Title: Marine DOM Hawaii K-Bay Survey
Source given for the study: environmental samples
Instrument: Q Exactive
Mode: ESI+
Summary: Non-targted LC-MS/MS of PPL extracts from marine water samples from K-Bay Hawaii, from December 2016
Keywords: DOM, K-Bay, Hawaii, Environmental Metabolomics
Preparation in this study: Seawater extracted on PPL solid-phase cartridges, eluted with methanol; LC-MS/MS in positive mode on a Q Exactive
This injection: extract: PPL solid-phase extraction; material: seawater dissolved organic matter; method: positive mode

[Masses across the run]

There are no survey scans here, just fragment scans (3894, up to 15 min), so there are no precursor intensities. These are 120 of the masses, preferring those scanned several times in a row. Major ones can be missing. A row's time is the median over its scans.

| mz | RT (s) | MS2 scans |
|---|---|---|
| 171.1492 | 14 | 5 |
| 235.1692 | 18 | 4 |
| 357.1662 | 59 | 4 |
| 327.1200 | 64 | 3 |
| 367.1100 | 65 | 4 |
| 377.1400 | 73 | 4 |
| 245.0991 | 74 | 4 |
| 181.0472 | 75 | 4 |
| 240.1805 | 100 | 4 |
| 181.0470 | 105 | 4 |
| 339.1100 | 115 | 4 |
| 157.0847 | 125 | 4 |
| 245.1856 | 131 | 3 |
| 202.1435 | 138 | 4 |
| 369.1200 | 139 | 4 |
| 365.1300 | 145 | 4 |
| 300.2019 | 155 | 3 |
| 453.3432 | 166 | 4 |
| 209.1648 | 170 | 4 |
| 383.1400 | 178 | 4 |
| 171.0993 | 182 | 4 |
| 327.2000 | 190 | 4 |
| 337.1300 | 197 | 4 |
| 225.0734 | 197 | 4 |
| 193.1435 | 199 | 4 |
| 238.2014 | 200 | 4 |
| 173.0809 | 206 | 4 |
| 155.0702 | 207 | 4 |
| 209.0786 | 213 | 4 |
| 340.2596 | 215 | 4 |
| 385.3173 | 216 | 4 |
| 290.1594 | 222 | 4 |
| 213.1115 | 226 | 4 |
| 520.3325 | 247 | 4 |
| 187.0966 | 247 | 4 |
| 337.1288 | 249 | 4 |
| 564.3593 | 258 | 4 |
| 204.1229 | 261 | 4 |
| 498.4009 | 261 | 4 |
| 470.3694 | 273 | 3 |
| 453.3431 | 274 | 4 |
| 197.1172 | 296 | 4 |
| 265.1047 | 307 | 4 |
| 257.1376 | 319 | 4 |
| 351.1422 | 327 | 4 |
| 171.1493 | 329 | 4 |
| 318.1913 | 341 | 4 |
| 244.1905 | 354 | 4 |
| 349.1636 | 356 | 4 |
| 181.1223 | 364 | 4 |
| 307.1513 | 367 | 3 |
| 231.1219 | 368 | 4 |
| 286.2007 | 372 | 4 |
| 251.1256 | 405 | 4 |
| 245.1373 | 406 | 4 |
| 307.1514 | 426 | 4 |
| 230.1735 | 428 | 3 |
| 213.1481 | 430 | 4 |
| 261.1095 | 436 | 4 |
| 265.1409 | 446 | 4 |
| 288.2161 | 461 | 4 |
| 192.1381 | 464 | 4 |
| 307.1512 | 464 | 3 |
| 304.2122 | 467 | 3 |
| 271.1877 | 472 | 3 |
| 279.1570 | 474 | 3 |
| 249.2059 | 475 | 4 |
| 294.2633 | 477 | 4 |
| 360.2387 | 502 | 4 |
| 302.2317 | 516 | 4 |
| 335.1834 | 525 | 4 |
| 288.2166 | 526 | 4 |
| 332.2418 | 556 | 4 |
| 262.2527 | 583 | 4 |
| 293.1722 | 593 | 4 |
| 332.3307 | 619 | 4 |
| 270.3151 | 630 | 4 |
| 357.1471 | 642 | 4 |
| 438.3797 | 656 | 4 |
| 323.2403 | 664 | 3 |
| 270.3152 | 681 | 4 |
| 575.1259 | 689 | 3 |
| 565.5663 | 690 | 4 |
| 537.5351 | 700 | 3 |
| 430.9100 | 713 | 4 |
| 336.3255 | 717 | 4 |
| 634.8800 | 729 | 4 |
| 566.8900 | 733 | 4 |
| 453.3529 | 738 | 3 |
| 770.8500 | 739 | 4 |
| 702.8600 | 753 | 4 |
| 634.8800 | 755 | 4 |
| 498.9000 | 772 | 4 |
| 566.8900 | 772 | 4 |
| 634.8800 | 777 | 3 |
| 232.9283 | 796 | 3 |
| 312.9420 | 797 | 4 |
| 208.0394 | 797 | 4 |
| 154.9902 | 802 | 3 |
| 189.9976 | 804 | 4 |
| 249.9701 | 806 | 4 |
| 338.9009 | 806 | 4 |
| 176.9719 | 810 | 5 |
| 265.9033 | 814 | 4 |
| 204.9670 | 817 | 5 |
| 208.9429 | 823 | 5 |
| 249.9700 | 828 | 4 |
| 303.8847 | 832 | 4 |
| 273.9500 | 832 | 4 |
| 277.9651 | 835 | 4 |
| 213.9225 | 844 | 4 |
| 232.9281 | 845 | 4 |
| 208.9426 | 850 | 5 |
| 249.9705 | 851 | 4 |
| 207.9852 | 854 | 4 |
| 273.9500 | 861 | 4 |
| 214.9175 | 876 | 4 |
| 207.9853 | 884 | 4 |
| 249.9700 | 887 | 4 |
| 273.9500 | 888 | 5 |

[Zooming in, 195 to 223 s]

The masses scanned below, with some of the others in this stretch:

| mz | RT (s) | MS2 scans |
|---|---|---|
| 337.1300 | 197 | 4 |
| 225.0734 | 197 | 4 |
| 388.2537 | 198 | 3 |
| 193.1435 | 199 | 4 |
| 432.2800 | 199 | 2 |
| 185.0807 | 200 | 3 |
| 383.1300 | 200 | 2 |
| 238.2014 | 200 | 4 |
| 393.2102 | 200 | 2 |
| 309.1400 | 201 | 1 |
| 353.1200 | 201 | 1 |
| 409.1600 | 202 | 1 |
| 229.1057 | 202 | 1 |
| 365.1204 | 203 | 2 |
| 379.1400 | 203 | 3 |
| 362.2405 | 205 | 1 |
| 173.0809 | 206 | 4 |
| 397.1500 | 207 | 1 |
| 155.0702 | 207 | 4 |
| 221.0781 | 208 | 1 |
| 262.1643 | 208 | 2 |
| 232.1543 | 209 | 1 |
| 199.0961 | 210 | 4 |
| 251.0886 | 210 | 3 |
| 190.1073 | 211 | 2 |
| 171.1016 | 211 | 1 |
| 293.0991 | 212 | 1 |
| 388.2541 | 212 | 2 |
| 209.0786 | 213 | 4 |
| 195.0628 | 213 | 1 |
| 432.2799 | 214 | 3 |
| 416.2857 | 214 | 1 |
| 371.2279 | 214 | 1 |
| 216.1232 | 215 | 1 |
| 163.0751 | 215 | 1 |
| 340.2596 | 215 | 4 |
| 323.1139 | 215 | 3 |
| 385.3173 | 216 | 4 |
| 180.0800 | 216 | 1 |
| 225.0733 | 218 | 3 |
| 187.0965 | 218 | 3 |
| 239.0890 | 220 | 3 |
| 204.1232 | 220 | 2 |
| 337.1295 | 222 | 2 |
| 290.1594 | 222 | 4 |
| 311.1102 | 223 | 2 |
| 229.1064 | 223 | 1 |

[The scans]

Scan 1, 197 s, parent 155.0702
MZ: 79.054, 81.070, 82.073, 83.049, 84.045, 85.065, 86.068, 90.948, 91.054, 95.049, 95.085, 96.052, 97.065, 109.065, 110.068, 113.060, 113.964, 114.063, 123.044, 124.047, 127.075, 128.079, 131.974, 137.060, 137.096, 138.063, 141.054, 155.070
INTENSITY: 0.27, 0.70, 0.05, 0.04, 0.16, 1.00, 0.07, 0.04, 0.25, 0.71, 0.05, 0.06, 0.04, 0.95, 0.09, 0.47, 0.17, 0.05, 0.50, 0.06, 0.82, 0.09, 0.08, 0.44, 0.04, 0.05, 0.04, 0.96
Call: Composition C8H11O3+; not identified further. Estimated probability 0.99.
Annotated peaks: m/z 79.054 C6H7+ (loss of C2H4O3); m/z 81.070 C6H9+ (loss of C2H2O3); m/z 83.049 C5H7O+ (loss of C3H4O2); m/z 85.065 C5H9O+ (loss of C3H2O2); m/z 91.054 C7H7+ (loss of CH2O2 + H2O); m/z 95.049 C6H7O+ (loss of C2H4O2); m/z 97.065 C6H9O+ (loss of C2H2O2); m/z 109.065 C7H9O+ (loss of CH2O2); m/z 113.060 C6H9O2+ (loss of C2H2O); m/z 123.044 C7H7O2+ (loss of CH4O); m/z 127.075 C7H11O2+ (loss of CO); m/z 137.060 C8H9O2+ (loss of H2O); m/z 141.054 C7H9O3+ (loss of CH2); m/z 155.070 C8H11O3+ (precursor)

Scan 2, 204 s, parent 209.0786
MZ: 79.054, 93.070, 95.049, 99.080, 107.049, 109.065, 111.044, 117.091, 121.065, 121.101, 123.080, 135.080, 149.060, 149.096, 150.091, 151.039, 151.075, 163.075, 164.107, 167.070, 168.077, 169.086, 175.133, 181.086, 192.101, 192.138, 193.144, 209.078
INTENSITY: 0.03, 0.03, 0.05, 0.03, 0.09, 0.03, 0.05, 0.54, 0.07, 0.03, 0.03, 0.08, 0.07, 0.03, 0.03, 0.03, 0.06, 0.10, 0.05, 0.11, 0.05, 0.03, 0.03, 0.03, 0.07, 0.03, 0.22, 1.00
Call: Ion C9H14NaO4+, likely [M+Na]+ of C9H14O4; structure open. Estimated probability 0.94.
Annotated peaks: m/z 79.054 C6H7+ (loss of C3H7NaO4); m/z 93.070 C7H9+ (loss of C2H5NaO4); m/z 95.049 C6H7O+ (loss of C3H7NaO3); m/z 99.080 C6H11O+ (loss of C3H3NaO3); m/z 107.049 C7H7O+; m/z 109.065 C7H9O+ (loss of C2H5NaO3); m/z 111.044 C6H7O2+ (loss of C3H7NaO2); m/z 117.091 C6H13O2+ (loss of C3HNaO2); m/z 121.065 C8H9O+; m/z 123.080 C8H11O+ (loss of CH3NaO3); m/z 135.080 C9H11O+; m/z 149.060 C9H9O2+; m/z 151.075 C9H11O2+; m/z 167.070 C9H11O3+; m/z 169.086 C9H13O3+ (loss of HNaO); m/z 209.078 C9H14NaO4+ (precursor)

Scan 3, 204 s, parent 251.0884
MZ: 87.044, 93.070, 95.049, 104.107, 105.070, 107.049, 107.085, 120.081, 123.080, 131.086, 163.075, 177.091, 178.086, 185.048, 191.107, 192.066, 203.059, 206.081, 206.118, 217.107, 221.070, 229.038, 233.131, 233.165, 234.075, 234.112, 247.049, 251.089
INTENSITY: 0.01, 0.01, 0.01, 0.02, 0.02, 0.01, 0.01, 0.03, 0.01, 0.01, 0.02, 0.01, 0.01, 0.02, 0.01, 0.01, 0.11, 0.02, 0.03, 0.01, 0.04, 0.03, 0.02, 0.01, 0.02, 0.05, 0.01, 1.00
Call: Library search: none. No formula scored well. Small ions: 107.085 C8H11+, 105.070 C8H9+, 93.070 C7H9+, 87.044 C4H7O2+.

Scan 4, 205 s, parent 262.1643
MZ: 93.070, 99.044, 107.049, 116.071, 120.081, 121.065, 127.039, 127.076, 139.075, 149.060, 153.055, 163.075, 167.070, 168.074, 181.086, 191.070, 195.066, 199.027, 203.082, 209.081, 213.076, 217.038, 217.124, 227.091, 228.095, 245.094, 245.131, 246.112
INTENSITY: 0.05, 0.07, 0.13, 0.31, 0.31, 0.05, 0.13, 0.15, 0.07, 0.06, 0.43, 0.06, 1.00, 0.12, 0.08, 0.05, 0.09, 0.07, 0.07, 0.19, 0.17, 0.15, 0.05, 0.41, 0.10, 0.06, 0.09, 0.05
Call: Ion formula probably C12H24NO5+. This ion alone may not settle the call. Estimated probability 0.82.
Annotated peaks: m/z 93.070 C7H9+; m/z 99.044 C5H7O2+ (loss of C7H17NO3); m/z 107.049 C7H7O+; m/z 116.071 C5H10NO2+ (loss of C7H14O3); m/z 120.081 C8H10N+; m/z 121.065 C8H9O+; m/z 127.039 C6H7O3+; m/z 127.076 C7H11O2+ (loss of C5H13NO3); m/z 139.075 C8H11O2+; m/z 149.060 C9H9O2+; m/z 163.075 C10H11O2+; m/z 167.070 C9H11O3+; m/z 181.086 C10H13O3+

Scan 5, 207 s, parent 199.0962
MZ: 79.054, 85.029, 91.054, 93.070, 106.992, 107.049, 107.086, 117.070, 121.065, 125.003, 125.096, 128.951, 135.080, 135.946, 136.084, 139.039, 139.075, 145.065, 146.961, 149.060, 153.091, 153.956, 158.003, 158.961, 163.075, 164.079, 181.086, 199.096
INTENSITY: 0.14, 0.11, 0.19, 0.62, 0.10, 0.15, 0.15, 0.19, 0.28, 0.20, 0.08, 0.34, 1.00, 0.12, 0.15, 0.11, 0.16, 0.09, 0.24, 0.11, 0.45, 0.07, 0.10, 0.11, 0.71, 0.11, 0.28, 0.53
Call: Ion C10H15O4+, likely [M+H]+ of C10H14O4; structure open. Estimated probability 0.84.
Annotated peaks: m/z 79.054 C6H7+ (loss of C4H8O4); m/z 85.029 C4H5O2+ (loss of C6H10O2); m/z 91.054 C7H7+ (loss of C3H8O4); m/z 93.070 C7H9+ (loss of C3H6O4); m/z 107.049 C7H7O+ (loss of C3H8O3); m/z 107.086 C8H11+ (loss of C2H4O4); m/z 117.070 C9H9+; m/z 121.065 C8H9O+ (loss of C2H6O3); m/z 125.096 C8H13O+ (loss of C2H2O3); m/z 135.080 C9H11O+ (loss of CH2O2 + H2O); m/z 139.039 C7H7O3+ (loss of C3H8O); m/z 139.075 C8H11O2+ (loss of C2H4O2); m/z 145.065 C10H9O+ (loss of 3 H2O); m/z 149.060 C9H9O2+; m/z 153.091 C9H13O2+ (loss of CH2O2); m/z 163.075 C10H11O2+ (loss of 2 H2O); m/z 181.086 C10H13O3+ (loss of H2O); m/z 199.096 C10H15O4+ (precursor)

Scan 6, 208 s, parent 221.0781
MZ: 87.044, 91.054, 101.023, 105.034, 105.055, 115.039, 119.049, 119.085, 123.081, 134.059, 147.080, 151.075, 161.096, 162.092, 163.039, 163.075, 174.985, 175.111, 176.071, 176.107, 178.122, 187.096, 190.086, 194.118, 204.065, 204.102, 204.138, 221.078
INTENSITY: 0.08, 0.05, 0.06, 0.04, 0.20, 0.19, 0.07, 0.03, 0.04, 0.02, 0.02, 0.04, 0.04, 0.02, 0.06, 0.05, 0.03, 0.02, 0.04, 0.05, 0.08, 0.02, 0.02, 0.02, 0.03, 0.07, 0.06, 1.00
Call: Ion C10H14NaO4+, likely [M+Na]+ of C10H14O4; structure open. This ion alone may not settle the call. Estimated probability 0.81.
Annotated peaks: m/z 87.044 C4H7O2+ (loss of C6H7NaO2); m/z 91.054 C7H7+ (loss of C3H7NaO4); m/z 101.023 C4H5O3+ (loss of C6H9NaO); m/z 105.034 C7H5O+; m/z 105.055 C4H9O3+ (loss of C6H5NaO); m/z 115.039 C5H7O3+ (loss of C5H7NaO); m/z 119.049 C8H7O+; m/z 119.085 C9H11+ (loss of CH3NaO4); m/z 123.081 C8H11O+ (loss of C2H3NaO3); m/z 147.080 C10H11O+; m/z 151.075 C9H11O2+ (loss of CH3NaO2); m/z 163.075 C10H11O2+; m/z 221.078 C10H14NaO4+ (precursor)

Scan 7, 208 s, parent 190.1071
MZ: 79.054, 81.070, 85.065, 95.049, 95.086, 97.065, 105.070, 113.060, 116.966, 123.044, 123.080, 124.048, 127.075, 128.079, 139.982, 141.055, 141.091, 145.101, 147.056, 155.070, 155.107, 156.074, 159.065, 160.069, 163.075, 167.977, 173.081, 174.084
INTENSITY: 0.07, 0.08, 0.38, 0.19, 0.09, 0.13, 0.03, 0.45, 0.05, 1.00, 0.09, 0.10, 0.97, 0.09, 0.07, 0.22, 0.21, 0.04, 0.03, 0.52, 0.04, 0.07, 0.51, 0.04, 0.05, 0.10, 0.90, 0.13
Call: Ion C8H16NO4+, likely [M+NH4]+ of C8H12O4; structure open. Estimated probability 0.94.
Annotated peaks: m/z 79.054 C6H7+; m/z 81.070 C6H9+ (loss of C2H7NO4); m/z 85.065 C5H9O+ (loss of C3H7NO3); m/z 95.049 C6H7O+; m/z 95.086 C7H11+ (loss of CH5NO4); m/z 97.065 C6H9O+ (loss of C2H7NO3); m/z 113.060 C6H9O2+ (loss of C2H7NO2); m/z 123.044 C7H7O2+; m/z 127.075 C7H11O2+ (loss of CH5NO2); m/z 141.055 C7H9O3+; m/z 155.070 C8H11O3+ (loss of H2O + NH3); m/z 159.065 C7H11O4+ (loss of CH5N); m/z 173.081 C8H13O4+ (loss of NH3)
Chance of each structure for C8H12O4 [M+NH4]+: methyl 5,5-dimethyl-2-oxooxolane-3-carboxylate, COC(=O)C1CC(C)(C)OC1=O: 0.13; methyl (2R,3R)-2,3-dimethyl-5-oxooxolane-2-carboxylate, COC(=O)C1(C)OC(=O)CC1C: 0.03; none of these: 0.84

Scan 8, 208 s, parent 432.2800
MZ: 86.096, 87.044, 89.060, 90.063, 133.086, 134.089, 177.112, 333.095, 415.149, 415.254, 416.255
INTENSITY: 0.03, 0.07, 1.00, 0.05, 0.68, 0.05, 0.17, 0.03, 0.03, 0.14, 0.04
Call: [M+NH4]+ of C18H38O10, probably Nonaethylene glycol, OCCOCCOCCOCCOCCOCCOCCOCCOCCO. Estimated probability 0.85.
Annotated peaks: m/z 87.044 C4H7O2+; m/z 89.060 C4H9O2+ from *CCOCCO; m/z 133.086 C6H13O3+ from *CCOCCOCCO; m/z 177.112 C8H17O4+ from *CCOCCOCCOCCO; m/z 415.254 C18H39O10+ (loss of NH3)
Chance of each structure for C18H38O10 [M+NH4]+: Nonaethylene glycol, OCCOCCOCCOCCOCCOCCOCCOCCOCCO: 0.85; none of these: 0.15

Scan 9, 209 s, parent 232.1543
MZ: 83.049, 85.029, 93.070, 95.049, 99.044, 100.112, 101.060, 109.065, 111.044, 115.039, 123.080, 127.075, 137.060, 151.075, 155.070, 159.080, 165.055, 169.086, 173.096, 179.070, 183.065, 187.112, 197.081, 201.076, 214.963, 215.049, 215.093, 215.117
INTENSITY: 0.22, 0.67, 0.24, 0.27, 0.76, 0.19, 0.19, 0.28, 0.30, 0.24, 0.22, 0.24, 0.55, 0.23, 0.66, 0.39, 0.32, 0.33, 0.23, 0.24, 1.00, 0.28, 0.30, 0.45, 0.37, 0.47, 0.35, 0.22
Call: Ion C11H22NO4+, likely [M+NH4]+ of C11H18O4; structure open. Estimated probability 0.72.
Annotated peaks: m/z 83.049 C5H7O+ (loss of C6H15NO3); m/z 85.029 C4H5O2+ (loss of C7H17NO2); m/z 93.070 C7H9+; m/z 95.049 C6H7O+; m/z 99.044 C5H7O2+ (loss of C6H15NO2); m/z 101.060 C5H9O2+ (loss of C6H13NO2); m/z 109.065 C7H9O+; m/z 111.044 C6H7O2+; m/z 115.039 C5H7O3+ (loss of C6H15NO); m/z 123.080 C8H11O+; m/z 127.075 C7H11O2+ (loss of C4H11NO2); m/z 137.060 C8H9O2+; m/z 151.075 C9H11O2+; m/z 155.070 C8H11O3+; m/z 169.086 C9H13O3+

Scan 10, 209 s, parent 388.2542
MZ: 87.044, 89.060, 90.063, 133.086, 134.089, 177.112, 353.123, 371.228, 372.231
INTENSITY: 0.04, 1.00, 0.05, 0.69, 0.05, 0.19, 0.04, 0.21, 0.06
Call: [M+NH4]+ of C16H34O9, probably Octaethylene glycol, OCCOCCOCCOCCOCCOCCOCCOCCO. Estimated probability 0.89. Likely class: Organooxygen compounds.
Annotated peaks: m/z 89.060 C4H9O2+ from *CCOCCO; m/z 133.086 C6H13O3+ from *CCOCCOCCO; m/z 177.112 C8H17O4+ from *CCOCCOCCOCCO; m/z 371.228 C16H35O9+ (loss of NH3)
Chance of each structure for C16H34O9 [M+NH4]+: Octaethylene glycol, OCCOCCOCCOCCOCCOCCOCCOCCO: 0.89; none of these: 0.11

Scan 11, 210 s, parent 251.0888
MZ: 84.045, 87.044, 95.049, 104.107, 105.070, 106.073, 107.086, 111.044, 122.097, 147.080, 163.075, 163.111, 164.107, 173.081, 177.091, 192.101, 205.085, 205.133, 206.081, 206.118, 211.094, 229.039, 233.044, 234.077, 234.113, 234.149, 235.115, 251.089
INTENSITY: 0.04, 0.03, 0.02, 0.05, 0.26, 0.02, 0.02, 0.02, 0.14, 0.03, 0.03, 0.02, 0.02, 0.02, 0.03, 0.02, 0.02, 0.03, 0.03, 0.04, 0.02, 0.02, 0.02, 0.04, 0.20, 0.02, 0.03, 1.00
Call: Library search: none. No formula scored well. Small ions: 107.086 C8H11+, 105.070 C8H9+, 104.107 C5H14NO+, 87.044 C4H7O2+, 84.045 C4H6NO+. Often a marker: 104.107 (choline), 84.045 (glutamate or glutamine fragment); isomers are possible.

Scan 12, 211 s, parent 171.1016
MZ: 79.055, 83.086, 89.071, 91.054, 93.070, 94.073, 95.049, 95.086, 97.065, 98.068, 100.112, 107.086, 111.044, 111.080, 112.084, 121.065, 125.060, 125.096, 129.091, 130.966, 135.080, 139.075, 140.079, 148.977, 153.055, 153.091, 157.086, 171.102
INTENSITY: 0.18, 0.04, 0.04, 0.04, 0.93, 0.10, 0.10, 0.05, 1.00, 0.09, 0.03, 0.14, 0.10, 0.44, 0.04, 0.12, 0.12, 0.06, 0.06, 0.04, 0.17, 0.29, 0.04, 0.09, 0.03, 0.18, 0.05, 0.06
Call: Composition C9H15O3+; not identified further. Estimated probability 0.99.
Annotated peaks: m/z 79.055 C6H7+ (loss of C3H8O3); m/z 83.086 C6H11+ (loss of C3H4O3); m/z 91.054 C7H7+; m/z 93.070 C7H9+ (loss of C2H6O3); m/z 95.049 C6H7O+ (loss of C3H8O2); m/z 95.086 C7H11+ (loss of C2H4O3); m/z 97.065 C6H9O+ (loss of C3H6O2); m/z 107.086 C8H11+ (loss of CH2O2 + H2O); m/z 111.044 C6H7O2+ (loss of C3H8O); m/z 111.080 C7H11O+ (loss of C2H4O2); m/z 121.065 C8H9O+; m/z 125.060 C7H9O2+ (loss of C2H6O); m/z 125.096 C8H13O+ (loss of CH2O2); m/z 129.091 C7H13O2+ (loss of C2H2O); m/z 135.080 C9H11O+ (loss of 2 H2O); m/z 139.075 C8H11O2+ (loss of CH4O); m/z 153.091 C9H13O2+ (loss of H2O); m/z 157.086 C8H13O3+ (loss of CH2); m/z 171.102 C9H15O3+ (precursor)

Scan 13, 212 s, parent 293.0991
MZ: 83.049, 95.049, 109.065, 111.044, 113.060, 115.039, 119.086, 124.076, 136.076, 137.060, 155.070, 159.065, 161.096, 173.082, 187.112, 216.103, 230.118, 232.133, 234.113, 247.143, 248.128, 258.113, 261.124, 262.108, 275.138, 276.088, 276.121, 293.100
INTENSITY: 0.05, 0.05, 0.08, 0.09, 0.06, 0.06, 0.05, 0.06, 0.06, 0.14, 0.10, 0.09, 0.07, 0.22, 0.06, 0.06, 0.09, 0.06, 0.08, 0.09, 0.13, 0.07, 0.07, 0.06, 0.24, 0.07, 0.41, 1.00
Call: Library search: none. No formula scored well. Small ions: 119.086 C9H11+, 115.039 C5H7O3+, 111.044 C6H7O2+.

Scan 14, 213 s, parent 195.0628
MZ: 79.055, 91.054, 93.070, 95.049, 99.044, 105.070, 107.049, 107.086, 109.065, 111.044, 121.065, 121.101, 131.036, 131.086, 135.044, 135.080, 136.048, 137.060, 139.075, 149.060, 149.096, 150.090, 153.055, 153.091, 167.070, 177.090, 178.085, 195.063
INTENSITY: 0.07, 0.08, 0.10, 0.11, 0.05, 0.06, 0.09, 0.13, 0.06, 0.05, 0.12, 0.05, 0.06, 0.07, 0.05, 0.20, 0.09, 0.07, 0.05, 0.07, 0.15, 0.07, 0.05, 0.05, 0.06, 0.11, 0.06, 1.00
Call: Composition C8H12NaO4+; not identified further. This ion alone may not settle the call.

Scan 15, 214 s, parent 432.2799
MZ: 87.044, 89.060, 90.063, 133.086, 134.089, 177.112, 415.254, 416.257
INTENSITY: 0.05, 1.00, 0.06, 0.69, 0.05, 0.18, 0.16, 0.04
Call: [M+NH4]+ of C18H38O10, probably Nonaethylene glycol, OCCOCCOCCOCCOCCOCCOCCOCCOCCO. Estimated probability 0.87. Likely class: Organooxygen compounds.
Annotated peaks: m/z 87.044 C4H7O2+; m/z 89.060 C4H9O2+ from *CCOCCO; m/z 133.086 C6H13O3+ from *CCOCCOCCO; m/z 177.112 C8H17O4+ from *CCOCCOCCOCCO; m/z 415.254 C18H39O10+ (loss of NH3)
Chance of each structure for C18H38O10 [M+NH4]+: Nonaethylene glycol, OCCOCCOCCOCCOCCOCCOCCOCCOCCO: 0.87; none of these: 0.13

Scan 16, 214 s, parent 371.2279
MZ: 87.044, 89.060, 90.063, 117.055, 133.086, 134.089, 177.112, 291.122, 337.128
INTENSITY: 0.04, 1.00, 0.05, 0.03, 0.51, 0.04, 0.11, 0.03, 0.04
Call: Elutes with scan 10, and the two masses fit one molecule, C16H34O9, as [M+NH4]+ there and [M+H]+ here. [M+H]+ of C16H34O9, probably Octaethylene glycol, OCCOCCOCCOCCOCCOCCOCCOCCO. Estimated probability 0.79. Likely class: Organooxygen compounds.
Annotated peaks: m/z 87.044 C4H7O2+; m/z 89.060 C4H9O2+ from *CCOCCO; m/z 133.086 C6H13O3+ from *CCOCCOCCO; m/z 177.112 C8H17O4+ from *CCOCCOCCOCCO
Chance of each structure for C16H34O9 [M+H]+: Octaethylene glycol, OCCOCCOCCOCCOCCOCCOCCOCCO: 0.79; none of these: 0.21

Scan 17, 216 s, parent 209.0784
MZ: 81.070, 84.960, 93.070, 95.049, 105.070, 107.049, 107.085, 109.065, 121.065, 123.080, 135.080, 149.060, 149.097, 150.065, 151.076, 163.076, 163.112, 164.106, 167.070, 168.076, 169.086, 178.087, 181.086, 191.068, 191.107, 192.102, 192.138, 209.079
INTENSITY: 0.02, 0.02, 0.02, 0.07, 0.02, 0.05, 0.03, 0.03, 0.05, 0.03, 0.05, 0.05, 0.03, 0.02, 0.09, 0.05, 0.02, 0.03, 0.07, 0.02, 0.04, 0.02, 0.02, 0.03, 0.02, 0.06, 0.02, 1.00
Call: Ion formula probably C9H14NaO4+. Estimated probability 0.59.
Annotated peaks: m/z 81.070 C6H9+ (loss of C3H5NaO4); m/z 93.070 C7H9+ (loss of C2H5NaO4); m/z 95.049 C6H7O+ (loss of C3H7NaO3); m/z 105.070 C8H9+; m/z 107.049 C7H7O+; m/z 107.085 C8H11+ (loss of CH3NaO4); m/z 109.065 C7H9O+ (loss of C2H5NaO3); m/z 121.065 C8H9O+; m/z 123.080 C8H11O+ (loss of CH3NaO3); m/z 135.080 C9H11O+; m/z 149.060 C9H9O2+; m/z 151.076 C9H11O2+; m/z 167.070 C9H11O3+; m/z 169.086 C9H13O3+ (loss of HNaO); m/z 191.068 C9H12NaO3+ (loss of H2O); m/z 209.079 C9H14NaO4+ (precursor)

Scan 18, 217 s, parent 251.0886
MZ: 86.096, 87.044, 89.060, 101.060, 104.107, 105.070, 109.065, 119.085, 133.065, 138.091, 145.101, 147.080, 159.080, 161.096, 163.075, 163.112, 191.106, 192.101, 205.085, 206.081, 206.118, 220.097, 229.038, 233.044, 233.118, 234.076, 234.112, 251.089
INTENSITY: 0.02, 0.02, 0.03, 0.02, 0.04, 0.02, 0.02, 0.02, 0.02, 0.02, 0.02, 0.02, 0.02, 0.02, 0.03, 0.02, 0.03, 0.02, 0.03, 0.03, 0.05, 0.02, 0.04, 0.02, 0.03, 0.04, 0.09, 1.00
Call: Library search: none. No formula scored well. Small ions: 119.085 C9H11+, 105.070 C8H9+, 104.107 C5H14NO+, 89.060 C4H9O2+, 87.044 C4H7O2+, 86.096 C5H12N+. Often a marker: 104.107 (choline), 89.060 (polyethylene glycol unit), 86.096 (leucine or isoleucine immonium); isomers are possible.

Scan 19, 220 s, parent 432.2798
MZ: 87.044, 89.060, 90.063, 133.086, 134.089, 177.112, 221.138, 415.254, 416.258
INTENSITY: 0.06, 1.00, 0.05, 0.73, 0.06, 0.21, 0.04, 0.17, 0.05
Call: [M+NH4]+ of C18H38O10, probably Nonaethylene glycol, OCCOCCOCCOCCOCCOCCOCCOCCOCCO. Estimated probability 0.88. Likely class: Organooxygen compounds.
Annotated peaks: m/z 87.044 C4H7O2+; m/z 89.060 C4H9O2+ from *CCOCCO; m/z 133.086 C6H13O3+ from *CCOCCOCCO; m/z 177.112 C8H17O4+ from *CCOCCOCCOCCO; m/z 415.254 C18H39O10+ (loss of NH3)
Chance of each structure for C18H38O10 [M+NH4]+: Nonaethylene glycol, OCCOCCOCCOCCOCCOCCOCCOCCOCCO: 0.88; none of these: 0.12

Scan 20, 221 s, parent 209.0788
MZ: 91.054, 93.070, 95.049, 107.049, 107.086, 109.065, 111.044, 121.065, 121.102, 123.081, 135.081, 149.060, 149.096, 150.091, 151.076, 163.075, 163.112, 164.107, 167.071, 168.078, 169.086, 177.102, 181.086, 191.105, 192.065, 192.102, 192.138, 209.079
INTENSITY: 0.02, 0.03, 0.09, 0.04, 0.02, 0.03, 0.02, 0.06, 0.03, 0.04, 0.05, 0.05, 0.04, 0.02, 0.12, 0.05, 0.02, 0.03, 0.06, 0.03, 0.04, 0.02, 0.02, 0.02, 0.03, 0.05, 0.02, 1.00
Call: Ion C9H14NaO4+, likely [M+Na]+ of C9H14O4; structure open. A better scan would help confirm this. Estimated probability 0.86.
Annotated peaks: m/z 91.054 C7H7+; m/z 93.070 C7H9+ (loss of C2H5NaO4); m/z 95.049 C6H7O+ (loss of C3H7NaO3); m/z 107.049 C7H7O+; m/z 107.086 C8H11+ (loss of CH3NaO4); m/z 109.065 C7H9O+ (loss of C2H5NaO3); m/z 111.044 C6H7O2+ (loss of C3H7NaO2); m/z 121.065 C8H9O+; m/z 123.081 C8H11O+ (loss of CH3NaO3); m/z 135.081 C9H11O+; m/z 149.060 C9H9O2+; m/z 151.076 C9H11O2+; m/z 167.071 C9H11O3+; m/z 168.078 C9H12O3+•; m/z 169.086 C9H13O3+ (loss of HNaO); m/z 209.079 C9H14NaO4+ (precursor)

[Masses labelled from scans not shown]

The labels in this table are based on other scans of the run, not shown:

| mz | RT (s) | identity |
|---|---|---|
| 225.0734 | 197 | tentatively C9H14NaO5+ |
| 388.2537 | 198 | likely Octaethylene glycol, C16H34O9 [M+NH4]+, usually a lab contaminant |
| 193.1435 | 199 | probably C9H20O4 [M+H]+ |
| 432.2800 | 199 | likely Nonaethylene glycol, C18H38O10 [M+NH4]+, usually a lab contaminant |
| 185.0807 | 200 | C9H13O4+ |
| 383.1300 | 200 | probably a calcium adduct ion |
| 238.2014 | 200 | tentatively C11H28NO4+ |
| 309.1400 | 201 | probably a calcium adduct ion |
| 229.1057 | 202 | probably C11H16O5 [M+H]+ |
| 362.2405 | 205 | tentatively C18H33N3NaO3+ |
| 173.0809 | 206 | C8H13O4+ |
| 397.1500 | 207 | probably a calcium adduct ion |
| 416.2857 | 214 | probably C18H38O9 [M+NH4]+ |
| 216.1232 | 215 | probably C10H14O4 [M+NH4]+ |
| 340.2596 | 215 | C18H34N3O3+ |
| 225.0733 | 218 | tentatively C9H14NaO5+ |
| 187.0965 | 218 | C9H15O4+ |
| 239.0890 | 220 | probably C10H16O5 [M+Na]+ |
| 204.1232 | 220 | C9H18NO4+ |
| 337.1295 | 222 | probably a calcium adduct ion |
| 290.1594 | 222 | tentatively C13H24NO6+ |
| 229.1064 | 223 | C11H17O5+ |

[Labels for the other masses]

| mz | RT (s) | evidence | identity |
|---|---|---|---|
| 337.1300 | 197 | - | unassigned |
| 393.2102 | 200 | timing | probably [M+Na]+ of the molecule that gives 388.2537 (likely Octaethylene glycol), usually a lab contaminant |
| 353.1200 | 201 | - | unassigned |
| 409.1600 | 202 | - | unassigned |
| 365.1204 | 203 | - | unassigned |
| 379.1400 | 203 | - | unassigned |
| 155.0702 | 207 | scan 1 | C8H11O3+ |
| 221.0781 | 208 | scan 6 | probably C10H14O4 [M+Na]+ |
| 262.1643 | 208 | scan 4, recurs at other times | tentatively C12H24NO5+ (perhaps background, or a peak's tail) |
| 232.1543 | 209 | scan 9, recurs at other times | probably C11H18O4 [M+NH4]+ (perhaps background, or a peak's tail) |
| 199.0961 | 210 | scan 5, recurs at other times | probably C10H14O4 [M+H]+ (perhaps background, or a peak's tail) |
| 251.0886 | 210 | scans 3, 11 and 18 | unassigned |
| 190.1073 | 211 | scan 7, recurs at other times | probably C8H12O4 [M+NH4]+ (perhaps background, or a peak's tail) |
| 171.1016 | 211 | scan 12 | C9H15O3+ |
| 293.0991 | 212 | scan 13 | unassigned |
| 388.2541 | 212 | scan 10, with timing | probably [M+NH4]+ of the molecule that gives 371.2279 (likely Octaethylene glycol), usually a lab contaminant |
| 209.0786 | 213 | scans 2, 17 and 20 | probably C9H14O4 [M+Na]+ |
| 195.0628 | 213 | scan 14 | probably C8H12NaO4+ |
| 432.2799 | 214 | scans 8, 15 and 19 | likely Nonaethylene glycol, C18H38O10 [M+NH4]+, usually a lab contaminant |
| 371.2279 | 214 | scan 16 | likely Octaethylene glycol, C16H34O9 [M+H]+, usually a lab contaminant |
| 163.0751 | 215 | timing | probably [M+H-2H2O]+ of the molecule that gives 216.1232 (C10H14O4) |
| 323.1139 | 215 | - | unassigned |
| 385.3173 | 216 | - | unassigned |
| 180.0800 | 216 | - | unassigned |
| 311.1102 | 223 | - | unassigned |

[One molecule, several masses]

- At 198 s, 2 masses probably come from one molecule, likely Octaethylene glycol (C16H34O9), usually a lab contaminant: 388.2537 [M+NH4]+ and 393.2102 [M+Na]+.
- At 214 s, 2 masses probably come from one molecule, likely Octaethylene glycol (C16H34O9), usually a lab contaminant: 371.2279 [M+H]+ and 388.2541 [M+NH4]+.
- At 215 s, 2 masses probably come from one molecule, C10H14O4: 216.1232 [M+NH4]+ and 163.0751 [M+H-2H2O]+.